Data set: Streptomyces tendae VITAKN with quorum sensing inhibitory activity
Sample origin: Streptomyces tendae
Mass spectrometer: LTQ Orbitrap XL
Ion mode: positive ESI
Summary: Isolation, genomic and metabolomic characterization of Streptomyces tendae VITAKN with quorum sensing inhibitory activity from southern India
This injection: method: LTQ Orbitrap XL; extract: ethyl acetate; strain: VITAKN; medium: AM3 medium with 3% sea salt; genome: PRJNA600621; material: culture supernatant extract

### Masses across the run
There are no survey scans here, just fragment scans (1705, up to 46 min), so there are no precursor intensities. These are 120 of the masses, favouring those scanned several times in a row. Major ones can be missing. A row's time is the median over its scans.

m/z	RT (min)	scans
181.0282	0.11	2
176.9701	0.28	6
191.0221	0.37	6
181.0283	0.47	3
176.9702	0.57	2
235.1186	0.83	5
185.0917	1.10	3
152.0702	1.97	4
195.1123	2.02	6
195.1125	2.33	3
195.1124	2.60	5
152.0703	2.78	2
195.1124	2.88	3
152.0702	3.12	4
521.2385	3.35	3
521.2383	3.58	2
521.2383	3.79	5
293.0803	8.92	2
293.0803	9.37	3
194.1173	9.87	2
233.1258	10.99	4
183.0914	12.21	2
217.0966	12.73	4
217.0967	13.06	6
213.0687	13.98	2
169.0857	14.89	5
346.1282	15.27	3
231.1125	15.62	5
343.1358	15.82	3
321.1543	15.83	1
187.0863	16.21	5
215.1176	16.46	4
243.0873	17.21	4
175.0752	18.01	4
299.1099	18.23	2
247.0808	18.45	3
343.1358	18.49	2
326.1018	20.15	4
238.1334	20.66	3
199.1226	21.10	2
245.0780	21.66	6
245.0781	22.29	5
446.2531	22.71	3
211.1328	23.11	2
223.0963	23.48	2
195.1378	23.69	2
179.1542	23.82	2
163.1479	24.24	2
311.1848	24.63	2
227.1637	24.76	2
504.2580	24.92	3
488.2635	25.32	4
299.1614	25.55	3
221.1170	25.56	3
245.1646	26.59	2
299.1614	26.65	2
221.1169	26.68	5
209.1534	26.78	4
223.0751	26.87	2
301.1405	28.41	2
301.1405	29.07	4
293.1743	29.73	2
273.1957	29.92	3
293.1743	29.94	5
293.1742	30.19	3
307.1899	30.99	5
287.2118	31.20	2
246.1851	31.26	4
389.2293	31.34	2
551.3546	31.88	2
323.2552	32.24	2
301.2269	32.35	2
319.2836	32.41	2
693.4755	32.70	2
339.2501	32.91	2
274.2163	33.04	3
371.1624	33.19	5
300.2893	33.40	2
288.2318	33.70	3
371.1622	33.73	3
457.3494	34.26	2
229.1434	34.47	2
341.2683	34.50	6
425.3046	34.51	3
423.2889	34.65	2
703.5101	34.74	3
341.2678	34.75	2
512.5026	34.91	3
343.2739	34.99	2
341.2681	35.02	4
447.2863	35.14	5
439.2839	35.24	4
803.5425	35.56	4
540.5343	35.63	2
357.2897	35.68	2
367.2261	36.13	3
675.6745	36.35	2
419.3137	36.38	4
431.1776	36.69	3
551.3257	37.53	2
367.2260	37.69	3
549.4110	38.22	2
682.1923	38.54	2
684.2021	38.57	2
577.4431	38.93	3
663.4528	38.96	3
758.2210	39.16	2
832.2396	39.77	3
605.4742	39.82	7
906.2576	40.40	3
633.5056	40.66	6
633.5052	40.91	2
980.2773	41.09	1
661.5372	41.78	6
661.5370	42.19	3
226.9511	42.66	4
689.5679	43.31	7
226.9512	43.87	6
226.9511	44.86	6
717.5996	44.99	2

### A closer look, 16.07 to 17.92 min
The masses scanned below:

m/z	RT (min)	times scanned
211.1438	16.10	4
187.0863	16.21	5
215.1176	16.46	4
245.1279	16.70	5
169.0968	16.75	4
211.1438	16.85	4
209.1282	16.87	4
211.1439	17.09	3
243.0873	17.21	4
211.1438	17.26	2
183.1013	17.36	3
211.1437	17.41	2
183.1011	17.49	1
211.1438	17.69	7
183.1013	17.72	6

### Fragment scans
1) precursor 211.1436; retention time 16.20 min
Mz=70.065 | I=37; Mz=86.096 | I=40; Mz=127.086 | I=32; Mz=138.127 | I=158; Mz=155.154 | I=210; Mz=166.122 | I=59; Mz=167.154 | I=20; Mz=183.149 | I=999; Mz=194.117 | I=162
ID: C11H19N2O2+; most likely C11H18N2O2 as [M+H]+. No structure assigned. (p = 0.86). Class: Carboxylic acids and derivatives.
Fragment ions: 194.117 C11H16NO2+ (NH3 lost) | 183.149 C10H19N2O+ (CO lost) | 166.122 C10H16NO+ (CH3NO lost) | 155.154 C9H19N2+ (C2O2 lost) | 138.127 C9H16N+ (C2H3NO2 lost) | 86.096 C5H12N+

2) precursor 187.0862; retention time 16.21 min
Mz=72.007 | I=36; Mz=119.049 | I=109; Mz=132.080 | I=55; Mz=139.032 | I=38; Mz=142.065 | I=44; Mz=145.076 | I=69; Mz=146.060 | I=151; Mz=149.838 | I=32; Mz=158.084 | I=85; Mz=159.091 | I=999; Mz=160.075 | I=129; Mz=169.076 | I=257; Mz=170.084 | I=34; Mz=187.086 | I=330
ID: C11H11N2O+; most likely C11H10N2O as [M+H]+. No structure assigned. (p = 0.86).
Fragment ions: 187.086 C11H11N2O+ (precursor) | 169.076 C11H9N2+ (H2O lost) | 160.075 C10H10NO+ (HCN lost) | 159.091 C10H11N2+ (CO lost) | 146.060 C9H8NO+ (C2H3N lost) | 145.076 C9H9N2+ (C2H2O lost) | 142.065 C10H8N+ (CH3NO lost) | 132.080 C9H10N+ (C2HNO lost) | 119.049 C8H7O+ (C3H4N2 lost)

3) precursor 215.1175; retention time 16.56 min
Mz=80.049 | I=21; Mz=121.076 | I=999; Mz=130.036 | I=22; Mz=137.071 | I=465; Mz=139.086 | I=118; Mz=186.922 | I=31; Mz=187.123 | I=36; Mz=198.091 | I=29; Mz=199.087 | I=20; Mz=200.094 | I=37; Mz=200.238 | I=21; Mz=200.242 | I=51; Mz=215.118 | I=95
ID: C13H15N2O+; most likely C13H14N2O as [M+H]+. No structure assigned. (p = 0.93).
Fragment ions: 215.118 C13H15N2O+ (precursor) | 139.086 C7H11N2O+ (C6H4 lost) | 137.071 C7H9N2O+ (C6H6 lost) | 121.076 C7H9N2+ (C6H6O lost)

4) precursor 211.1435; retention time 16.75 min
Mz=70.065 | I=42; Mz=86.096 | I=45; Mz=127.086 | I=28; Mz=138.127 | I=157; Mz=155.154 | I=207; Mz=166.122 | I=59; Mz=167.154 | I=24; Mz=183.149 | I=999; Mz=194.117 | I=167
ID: C11H19N2O2+; most likely C11H18N2O2 as [M+H]+. No structure assigned. (p = 0.86). Class: Carboxylic acids and derivatives.
Fragment ions: 194.117 C11H16NO2+ (NH3 lost) | 183.149 C10H19N2O+ (CO lost) | 166.122 C10H16NO+ (CH3NO lost) | 155.154 C9H19N2+ (C2O2 lost) | 138.127 C9H16N+ (C2H3NO2 lost) | 86.096 C5H12N+ | 70.065 C4H8N+

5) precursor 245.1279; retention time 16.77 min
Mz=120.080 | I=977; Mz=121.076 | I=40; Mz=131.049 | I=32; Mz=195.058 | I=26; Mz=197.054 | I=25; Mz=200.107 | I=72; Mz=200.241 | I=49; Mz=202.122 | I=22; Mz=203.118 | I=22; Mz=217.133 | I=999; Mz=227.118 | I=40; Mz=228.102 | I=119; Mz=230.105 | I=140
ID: [M+H]+ of C14H16N2O2; a weak lead is cyclo(L-Phe-D-Pro), O=C1NC(Cc2ccccc2)C(=O)N2CCCC12 or something close to it. (p = 0.64).
Ranked candidates for C14H16N2O2 [M+H]+: cyclo(L-Phe-D-Pro), O=C1NC(Cc2ccccc2)C(=O)N2CCCC12 0.46 | other 0.54
Fragment ions: 230.105 C13H14N2O2+• | 228.102 C14H14NO2+ (NH3 lost) | 227.118 C14H15N2O+ (H2O lost) | 217.133 C13H17N2O+ (CO lost) | 200.107 C13H14NO+ (CH3NO lost) | 121.076 C7H9N2+ | 120.080 C8H10N+

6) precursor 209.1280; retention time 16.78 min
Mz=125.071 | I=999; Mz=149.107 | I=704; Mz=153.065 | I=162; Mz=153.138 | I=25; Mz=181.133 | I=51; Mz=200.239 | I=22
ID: Best ion formula, uncertain: C11H17N2O2+. (p = 0.86).
Fragment ions: 181.133 C10H17N2O+ (CO lost) | 153.065 C7H9N2O2+ (C4H8 lost) | 149.107 C9H13N2+ (C2H4O2 lost) | 125.071 C6H9N2O+ (C5H8O lost)

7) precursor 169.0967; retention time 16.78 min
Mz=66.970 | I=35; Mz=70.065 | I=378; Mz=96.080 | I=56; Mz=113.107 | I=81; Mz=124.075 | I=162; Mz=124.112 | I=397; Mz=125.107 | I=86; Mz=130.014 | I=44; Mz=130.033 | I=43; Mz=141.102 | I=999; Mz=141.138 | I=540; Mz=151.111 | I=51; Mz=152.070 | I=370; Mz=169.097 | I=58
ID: C8H13N2O2+; most likely C8H12N2O2 as [M+H]+. No structure assigned. (p = 0.74). Class: Carboxylic acids and derivatives.
Ranked candidates for C8H12N2O2 [M+H]+: Cyclo(-Ala-Pro), CC1N=C(O)C2CCCN2C1=O 0.32 | other 0.68
Fragment ions: 169.097 C8H13N2O2+ (precursor) | 152.070 C8H10NO2+ (NH3 lost) | 141.102 C7H13N2O+ (CO lost) | 125.107 C7H13N2+ (CO2 lost) | 124.075 C7H10NO+ (CH3NO lost) | 113.107 C6H13N2+ (C2O2 lost) | 96.080 C6H10N+ (C2H3NO2 lost) | 70.065 C4H8N+ (C4H5NO2 lost)

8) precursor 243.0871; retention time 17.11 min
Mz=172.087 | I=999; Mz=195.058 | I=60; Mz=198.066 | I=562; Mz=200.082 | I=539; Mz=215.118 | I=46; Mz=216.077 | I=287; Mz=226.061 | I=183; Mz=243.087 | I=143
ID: Likely lumichrome, Cc1cc2nc3[nH]c(=O)[nH]c(=O)c3nc2cc1C (C12H10N4O2, [M+H]+). (p = 0.89).
Ranked candidates for C12H10N4O2 [M+H]+: lumichrome, Cc1cc2nc3[nH]c(=O)[nH]c(=O)c3nc2cc1C 0.89 | other 0.11
Fragment ions: 243.087 C12H11N4O2+ (precursor) | 226.061 C12H8N3O2+ (NH3 lost) | 216.077 C11H10N3O2+ (HCN lost) | 200.082 C11H10N3O+ (HNCO lost) | 198.066 C11H8N3O+ (CH3NO lost) | 172.087 C10H10N3+ (C2HNO2 lost)

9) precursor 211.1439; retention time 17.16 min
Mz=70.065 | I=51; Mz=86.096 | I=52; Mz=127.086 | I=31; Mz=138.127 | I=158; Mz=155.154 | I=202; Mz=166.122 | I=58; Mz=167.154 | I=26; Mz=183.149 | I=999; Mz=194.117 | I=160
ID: C11H19N2O2+; most likely C11H18N2O2 as [M+H]+. No structure assigned. (p = 0.86). Class: Carboxylic acids and derivatives.
Fragment ions: 194.117 C11H16NO2+ (NH3 lost) | 183.149 C10H19N2O+ (CO lost) | 166.122 C10H16NO+ (CH3NO lost) | 155.154 C9H19N2+ (C2O2 lost) | 138.127 C9H16N+ (C2H3NO2 lost) | 86.096 C5H12N+ | 70.065 C4H8N+

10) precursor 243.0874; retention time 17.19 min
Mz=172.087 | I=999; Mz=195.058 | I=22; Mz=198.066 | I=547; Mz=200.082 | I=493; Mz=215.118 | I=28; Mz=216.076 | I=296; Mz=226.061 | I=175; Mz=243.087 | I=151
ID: Likely lumichrome, Cc1cc2nc3[nH]c(=O)[nH]c(=O)c3nc2cc1C (C12H10N4O2, [M+H]+). (p = 0.89). Class: Pteridines and derivatives.
Ranked candidates for C12H10N4O2 [M+H]+: lumichrome, Cc1cc2nc3[nH]c(=O)[nH]c(=O)c3nc2cc1C 0.89 | other 0.11
Fragment ions: 243.087 C12H11N4O2+ (precursor) | 226.061 C12H8N3O2+ (NH3 lost) | 216.076 C11H10N3O2+ (HCN lost) | 200.082 C11H10N3O+ (HNCO lost) | 198.066 C11H8N3O+ (CH3NO lost) | 172.087 C10H10N3+ (C2HNO2 lost)

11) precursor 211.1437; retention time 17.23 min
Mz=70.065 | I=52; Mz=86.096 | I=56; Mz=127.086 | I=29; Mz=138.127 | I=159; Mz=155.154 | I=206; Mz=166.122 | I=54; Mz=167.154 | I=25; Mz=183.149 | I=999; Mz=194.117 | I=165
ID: C11H19N2O2+; most likely C11H18N2O2 as [M+H]+. No structure assigned. (p = 0.86). Class: Carboxylic acids and derivatives.
Fragment ions: 194.117 C11H16NO2+ (NH3 lost) | 183.149 C10H19N2O+ (CO lost) | 166.122 C10H16NO+ (CH3NO lost) | 155.154 C9H19N2+ (C2O2 lost) | 138.127 C9H16N+ (C2H3NO2 lost) | 86.096 C5H12N+ | 70.065 C4H8N+

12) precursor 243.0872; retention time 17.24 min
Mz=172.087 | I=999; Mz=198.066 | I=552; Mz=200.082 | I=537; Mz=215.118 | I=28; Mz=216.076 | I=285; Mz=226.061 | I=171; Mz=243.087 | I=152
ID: Likely lumichrome, Cc1cc2nc3[nH]c(=O)[nH]c(=O)c3nc2cc1C (C12H10N4O2, [M+H]+). (p = 0.89). Class: Pteridines and derivatives.
Ranked candidates for C12H10N4O2 [M+H]+: lumichrome, Cc1cc2nc3[nH]c(=O)[nH]c(=O)c3nc2cc1C 0.89 | other 0.11
Fragment ions: 243.087 C12H11N4O2+ (precursor) | 226.061 C12H8N3O2+ (NH3 lost) | 216.076 C11H10N3O2+ (HCN lost) | 200.082 C11H10N3O+ (HNCO lost) | 198.066 C11H8N3O+ (CH3NO lost) | 172.087 C10H10N3+ (C2HNO2 lost)

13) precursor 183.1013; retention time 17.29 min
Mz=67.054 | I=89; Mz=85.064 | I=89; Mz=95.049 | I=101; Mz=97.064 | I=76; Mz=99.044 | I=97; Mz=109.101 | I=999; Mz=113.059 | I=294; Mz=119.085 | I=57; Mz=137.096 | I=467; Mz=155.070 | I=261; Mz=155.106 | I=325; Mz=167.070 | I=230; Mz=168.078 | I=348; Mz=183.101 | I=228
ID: Likely Germicidin A/B, CCc1c(O)cc(C(C)C)oc1=O (C10H14O3, [M+H]+). (p = 0.75).
Ranked candidates for C10H14O3 [M+H]+: Germicidin A/B, CCc1c(O)cc(C(C)C)oc1=O 0.75 | other 0.25
Fragment ions: 183.101 C10H15O3+ (precursor) | 168.078 C9H12O3+• | 167.070 C9H11O3+ (CH4 lost) | 155.106 C9H15O2+ (CO lost) | 155.070 C8H11O3+ (C2H4 lost) | 137.096 C9H13O+ (CH2O2 lost) | 119.085 C9H11+ (CH2O2 + H2O lost) | 113.059 C6H9O2+ (C4H6O lost) | 109.101 C8H13+ (C2H2O3 lost) | 99.044 C5H7O2+ (C5H8O lost) | 97.064 C6H9O+ (C4H6O2 lost) | 95.049 C6H7O+ (C4H8O2 lost) | 85.064 C5H9O+ (C5H6O2 lost) | 67.054 C5H7+

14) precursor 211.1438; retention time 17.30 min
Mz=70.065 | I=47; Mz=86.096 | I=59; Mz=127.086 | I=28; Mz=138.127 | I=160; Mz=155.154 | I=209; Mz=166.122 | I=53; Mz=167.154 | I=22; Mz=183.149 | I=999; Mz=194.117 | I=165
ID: C11H19N2O2+; most likely C11H18N2O2 as [M+H]+. No structure assigned. (p = 0.86).
Fragment ions: 194.117 C11H16NO2+ (NH3 lost) | 183.149 C10H19N2O+ (CO lost) | 166.122 C10H16NO+ (CH3NO lost) | 155.154 C9H19N2+ (C2O2 lost) | 138.127 C9H16N+ (C2H3NO2 lost) | 86.096 C5H12N+ | 70.065 C4H8N+

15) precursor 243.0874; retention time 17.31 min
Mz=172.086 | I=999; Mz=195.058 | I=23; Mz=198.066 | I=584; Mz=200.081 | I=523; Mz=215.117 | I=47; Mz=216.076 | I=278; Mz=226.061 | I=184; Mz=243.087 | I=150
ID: Likely lumichrome, Cc1cc2nc3[nH]c(=O)[nH]c(=O)c3nc2cc1C (C12H10N4O2, [M+H]+). (p = 0.89). Class: Pteridines and derivatives.
Ranked candidates for C12H10N4O2 [M+H]+: lumichrome, Cc1cc2nc3[nH]c(=O)[nH]c(=O)c3nc2cc1C 0.89 | other 0.11
Fragment ions: 243.087 C12H11N4O2+ (precursor) | 226.061 C12H8N3O2+ (NH3 lost) | 216.076 C11H10N3O2+ (HCN lost) | 200.081 C11H10N3O+ (HNCO lost) | 198.066 C11H8N3O+ (CH3NO lost) | 172.086 C10H10N3+ (C2HNO2 lost)

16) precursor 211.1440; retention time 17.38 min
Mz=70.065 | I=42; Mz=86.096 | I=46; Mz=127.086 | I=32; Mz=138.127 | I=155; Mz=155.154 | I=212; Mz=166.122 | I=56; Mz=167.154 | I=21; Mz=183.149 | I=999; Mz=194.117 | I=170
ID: C11H19N2O2+; most likely C11H18N2O2 as [M+H]+. No structure assigned. (p = 0.86).
Fragment ions: 194.117 C11H16NO2+ (NH3 lost) | 183.149 C10H19N2O+ (CO lost) | 166.122 C10H16NO+ (CH3NO lost) | 155.154 C9H19N2+ (C2O2 lost) | 138.127 C9H16N+ (C2H3NO2 lost) | 86.096 C5H12N+ | 70.065 C4H8N+

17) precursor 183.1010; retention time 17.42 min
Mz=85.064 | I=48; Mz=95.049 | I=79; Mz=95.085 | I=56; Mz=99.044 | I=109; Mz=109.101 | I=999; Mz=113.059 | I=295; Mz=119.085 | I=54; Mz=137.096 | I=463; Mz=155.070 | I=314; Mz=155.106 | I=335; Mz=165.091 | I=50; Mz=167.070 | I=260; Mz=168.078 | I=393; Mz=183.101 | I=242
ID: C10H15O3+; most likely C10H14O3 as [M+H]+. No structure assigned. (p = 0.86).
Fragment ions: 183.101 C10H15O3+ (precursor) | 168.078 C9H12O3+• | 167.070 C9H11O3+ (CH4 lost) | 165.091 C10H13O2+ (H2O lost) | 155.106 C9H15O2+ (CO lost) | 155.070 C8H11O3+ (C2H4 lost) | 137.096 C9H13O+ (CH2O2 lost) | 119.085 C9H11+ (CH2O2 + H2O lost) | 113.059 C6H9O2+ (C4H6O lost) | 109.101 C8H13+ (C2H2O3 lost) | 99.044 C5H7O2+ (C5H8O lost) | 95.085 C7H11+ (C3H4O3 lost) | 95.049 C6H7O+ (C4H8O2 lost) | 85.064 C5H9O+ (C5H6O2 lost)

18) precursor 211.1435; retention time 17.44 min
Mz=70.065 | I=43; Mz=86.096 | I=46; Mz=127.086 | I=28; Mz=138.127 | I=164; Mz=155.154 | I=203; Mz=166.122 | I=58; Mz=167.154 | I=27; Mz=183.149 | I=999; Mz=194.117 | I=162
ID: C11H19N2O2+; most likely C11H18N2O2 as [M+H]+. No structure assigned. (p = 0.86). Class: Carboxylic acids and derivatives.
Fragment ions: 194.117 C11H16NO2+ (NH3 lost) | 183.149 C10H19N2O+ (CO lost) | 166.122 C10H16NO+ (CH3NO lost) | 155.154 C9H19N2+ (C2O2 lost) | 138.127 C9H16N+ (C2H3NO2 lost) | 86.096 C5H12N+ | 70.065 C4H8N+

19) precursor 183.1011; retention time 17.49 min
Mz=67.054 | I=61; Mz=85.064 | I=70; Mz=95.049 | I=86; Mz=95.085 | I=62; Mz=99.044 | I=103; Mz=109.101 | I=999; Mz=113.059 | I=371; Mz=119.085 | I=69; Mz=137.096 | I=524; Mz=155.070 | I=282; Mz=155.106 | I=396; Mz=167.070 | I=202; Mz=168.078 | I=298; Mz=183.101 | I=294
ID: [M+H]+ of C10H14O3; a weak lead is Germicidin A/B, CCc1c(O)cc(C(C)C)oc1=O or something close to it. (p = 0.54).
Ranked candidates for C10H14O3 [M+H]+: Germicidin A/B, CCc1c(O)cc(C(C)C)oc1=O 0.45 | other 0.55
Fragment ions: 183.101 C10H15O3+ (precursor) | 168.078 C9H12O3+• | 167.070 C9H11O3+ (CH4 lost) | 155.106 C9H15O2+ (CO lost) | 155.070 C8H11O3+ (C2H4 lost) | 137.096 C9H13O+ (CH2O2 lost) | 119.085 C9H11+ (CH2O2 + H2O lost) | 113.059 C6H9O2+ (C4H6O lost) | 109.101 C8H13+ (C2H2O3 lost) | 99.044 C5H7O2+ (C5H8O lost) | 95.085 C7H11+ (C3H4O3 lost) | 95.049 C6H7O+ (C4H8O2 lost) | 85.064 C5H9O+ (C5H6O2 lost) | 67.054 C5H7+

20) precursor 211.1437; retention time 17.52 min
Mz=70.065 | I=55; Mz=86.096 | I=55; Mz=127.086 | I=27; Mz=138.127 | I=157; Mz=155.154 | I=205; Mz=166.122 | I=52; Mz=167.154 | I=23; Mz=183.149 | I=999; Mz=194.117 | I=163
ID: C11H19N2O2+; most likely C11H18N2O2 as [M+H]+. No structure assigned. (p = 0.86). Class: Carboxylic acids and derivatives.
Fragment ions: 194.117 C11H16NO2+ (NH3 lost) | 183.149 C10H19N2O+ (CO lost) | 166.122 C10H16NO+ (CH3NO lost) | 155.154 C9H19N2+ (C2O2 lost) | 138.127 C9H16N+ (C2H3NO2 lost) | 86.096 C5H12N+ | 70.065 C4H8N+

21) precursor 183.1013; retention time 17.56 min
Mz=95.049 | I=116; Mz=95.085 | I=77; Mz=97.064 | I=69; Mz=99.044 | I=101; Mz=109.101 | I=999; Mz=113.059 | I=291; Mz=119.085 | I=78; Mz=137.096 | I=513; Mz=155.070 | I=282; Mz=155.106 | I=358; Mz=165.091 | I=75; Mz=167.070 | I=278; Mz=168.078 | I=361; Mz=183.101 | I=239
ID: [M+H]+ of C10H14O3; a weak lead is Germicidin A/B, CCc1c(O)cc(C(C)C)oc1=O or something close to it. (p = 0.68). Class: Pyrans.
Ranked candidates for C10H14O3 [M+H]+: Germicidin A/B, CCc1c(O)cc(C(C)C)oc1=O 0.50 | other 0.50
Fragment ions: 183.101 C10H15O3+ (precursor) | 168.078 C9H12O3+• | 167.070 C9H11O3+ (CH4 lost) | 165.091 C10H13O2+ (H2O lost) | 155.106 C9H15O2+ (CO lost) | 155.070 C8H11O3+ (C2H4 lost) | 137.096 C9H13O+ (CH2O2 lost) | 119.085 C9H11+ (CH2O2 + H2O lost) | 113.059 C6H9O2+ (C4H6O lost) | 109.101 C8H13+ (C2H2O3 lost) | 99.044 C5H7O2+ (C5H8O lost) | 97.064 C6H9O+ (C4H6O2 lost) | 95.085 C7H11+ (C3H4O3 lost) | 95.049 C6H7O+ (C4H8O2 lost)

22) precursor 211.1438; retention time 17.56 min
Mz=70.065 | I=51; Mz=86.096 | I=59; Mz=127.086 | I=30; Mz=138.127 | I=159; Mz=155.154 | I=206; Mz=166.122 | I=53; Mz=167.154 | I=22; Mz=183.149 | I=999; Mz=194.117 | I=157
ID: C11H19N2O2+; most likely C11H18N2O2 as [M+H]+. No structure assigned. (p = 0.86). Class: Carboxylic acids and derivatives.
Fragment ions: 194.117 C11H16NO2+ (NH3 lost) | 183.149 C10H19N2O+ (CO lost) | 166.122 C10H16NO+ (CH3NO lost) | 155.154 C9H19N2+ (C2O2 lost) | 138.127 C9H16N+ (C2H3NO2 lost) | 86.096 C5H12N+ | 70.065 C4H8N+

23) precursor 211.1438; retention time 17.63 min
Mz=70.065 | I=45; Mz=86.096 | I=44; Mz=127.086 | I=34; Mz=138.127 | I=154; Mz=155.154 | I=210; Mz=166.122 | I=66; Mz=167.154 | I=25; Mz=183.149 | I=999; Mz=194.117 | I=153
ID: C11H19N2O2+; most likely C11H18N2O2 as [M+H]+. No structure assigned. (p = 0.86). Class: Carboxylic acids and derivatives.
Fragment ions: 194.117 C11H16NO2+ (NH3 lost) | 183.149 C10H19N2O+ (CO lost) | 166.122 C10H16NO+ (CH3NO lost) | 155.154 C9H19N2+ (C2O2 lost) | 138.127 C9H16N+ (C2H3NO2 lost) | 86.096 C5H12N+ | 70.065 C4H8N+

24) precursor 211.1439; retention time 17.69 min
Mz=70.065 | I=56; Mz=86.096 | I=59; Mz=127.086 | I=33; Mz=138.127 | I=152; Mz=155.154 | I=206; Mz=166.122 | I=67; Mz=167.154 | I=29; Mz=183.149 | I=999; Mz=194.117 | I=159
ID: C11H19N2O2+; most likely C11H18N2O2 as [M+H]+. No structure assigned. (p = 0.86). Class: Carboxylic acids and derivatives.
Fragment ions: 194.117 C11H16NO2+ (NH3 lost) | 183.149 C10H19N2O+ (CO lost) | 166.122 C10H16NO+ (CH3NO lost) | 155.154 C9H19N2+ (C2O2 lost) | 138.127 C9H16N+ (C2H3NO2 lost) | 86.096 C5H12N+ | 70.065 C4H8N+

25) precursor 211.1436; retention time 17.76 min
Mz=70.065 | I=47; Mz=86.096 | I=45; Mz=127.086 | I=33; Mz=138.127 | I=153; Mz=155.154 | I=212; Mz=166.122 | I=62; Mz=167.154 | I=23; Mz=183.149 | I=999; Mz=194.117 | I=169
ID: C11H19N2O2+; most likely C11H18N2O2 as [M+H]+. No structure assigned. (p = 0.86). Class: Carboxylic acids and derivatives.
Fragment ions: 194.117 C11H16NO2+ (NH3 lost) | 183.149 C10H19N2O+ (CO lost) | 166.122 C10H16NO+ (CH3NO lost) | 155.154 C9H19N2+ (C2O2 lost) | 138.127 C9H16N+ (C2H3NO2 lost) | 86.096 C5H12N+ | 70.065 C4H8N+

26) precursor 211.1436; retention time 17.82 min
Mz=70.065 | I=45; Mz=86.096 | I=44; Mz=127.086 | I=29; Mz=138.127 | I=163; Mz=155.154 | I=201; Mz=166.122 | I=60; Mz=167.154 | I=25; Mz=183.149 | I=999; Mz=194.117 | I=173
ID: C11H19N2O2+; most likely C11H18N2O2 as [M+H]+. No structure assigned. (p = 0.86). Class: Carboxylic acids and derivatives.
Fragment ions: 194.117 C11H16NO2+ (NH3 lost) | 183.149 C10H19N2O+ (CO lost) | 166.122 C10H16NO+ (CH3NO lost) | 155.154 C9H19N2+ (C2O2 lost) | 138.127 C9H16N+ (C2H3NO2 lost) | 86.096 C5H12N+ | 70.065 C4H8N+

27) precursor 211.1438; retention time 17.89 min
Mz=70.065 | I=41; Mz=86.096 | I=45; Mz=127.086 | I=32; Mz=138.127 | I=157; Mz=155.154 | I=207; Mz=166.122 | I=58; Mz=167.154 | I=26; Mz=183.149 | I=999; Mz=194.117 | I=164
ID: C11H19N2O2+; most likely C11H18N2O2 as [M+H]+. No structure assigned. (p = 0.86). Class: Carboxylic acids and derivatives.
Fragment ions: 194.117 C11H16NO2+ (NH3 lost) | 183.149 C10H19N2O+ (CO lost) | 166.122 C10H16NO+ (CH3NO lost) | 155.154 C9H19N2+ (C2O2 lost) | 138.127 C9H16N+ (C2H3NO2 lost) | 86.096 C5H12N+ | 70.065 C4H8N+

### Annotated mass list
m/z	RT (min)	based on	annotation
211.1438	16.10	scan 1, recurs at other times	probably C11H18N2O2 [M+H]+ (perhaps background, or a peak's tail)
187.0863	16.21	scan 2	probably C11H10N2O [M+H]+
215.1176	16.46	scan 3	probably C13H14N2O [M+H]+
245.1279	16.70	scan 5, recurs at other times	tentatively cyclo(L-Phe-D-Pro) or an isomer, C14H16N2O2 [M+H]+ (perhaps background, or a peak's tail)
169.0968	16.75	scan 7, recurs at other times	probably C8H12N2O2 [M+H]+ (perhaps background, or a peak's tail)
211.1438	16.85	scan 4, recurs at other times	probably C11H18N2O2 [M+H]+ (perhaps background, or a peak's tail)
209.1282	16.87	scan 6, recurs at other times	tentatively C11H17N2O2+ (perhaps background, or a peak's tail)
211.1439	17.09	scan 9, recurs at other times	probably C11H18N2O2 [M+H]+ (perhaps background, or a peak's tail)
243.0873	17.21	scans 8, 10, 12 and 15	likely lumichrome, C12H10N4O2 [M+H]+
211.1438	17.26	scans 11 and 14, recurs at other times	probably C11H18N2O2 [M+H]+ (perhaps background, or a peak's tail)
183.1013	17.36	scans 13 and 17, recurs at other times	likely Germicidin A/B, C10H14O3 [M+H]+ (perhaps background, or a peak's tail)
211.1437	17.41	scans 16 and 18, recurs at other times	probably C11H18N2O2 [M+H]+ (perhaps background, or a peak's tail)
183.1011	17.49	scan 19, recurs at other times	tentatively Germicidin A/B or an isomer, C10H14O3 [M+H]+ (perhaps background, or a peak's tail)
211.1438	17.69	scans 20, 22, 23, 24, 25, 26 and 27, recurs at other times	probably C11H18N2O2 [M+H]+ (perhaps background, or a peak's tail)
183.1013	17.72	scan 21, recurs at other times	tentatively Germicidin A/B or an isomer, C10H14O3 [M+H]+ (perhaps background, or a peak's tail)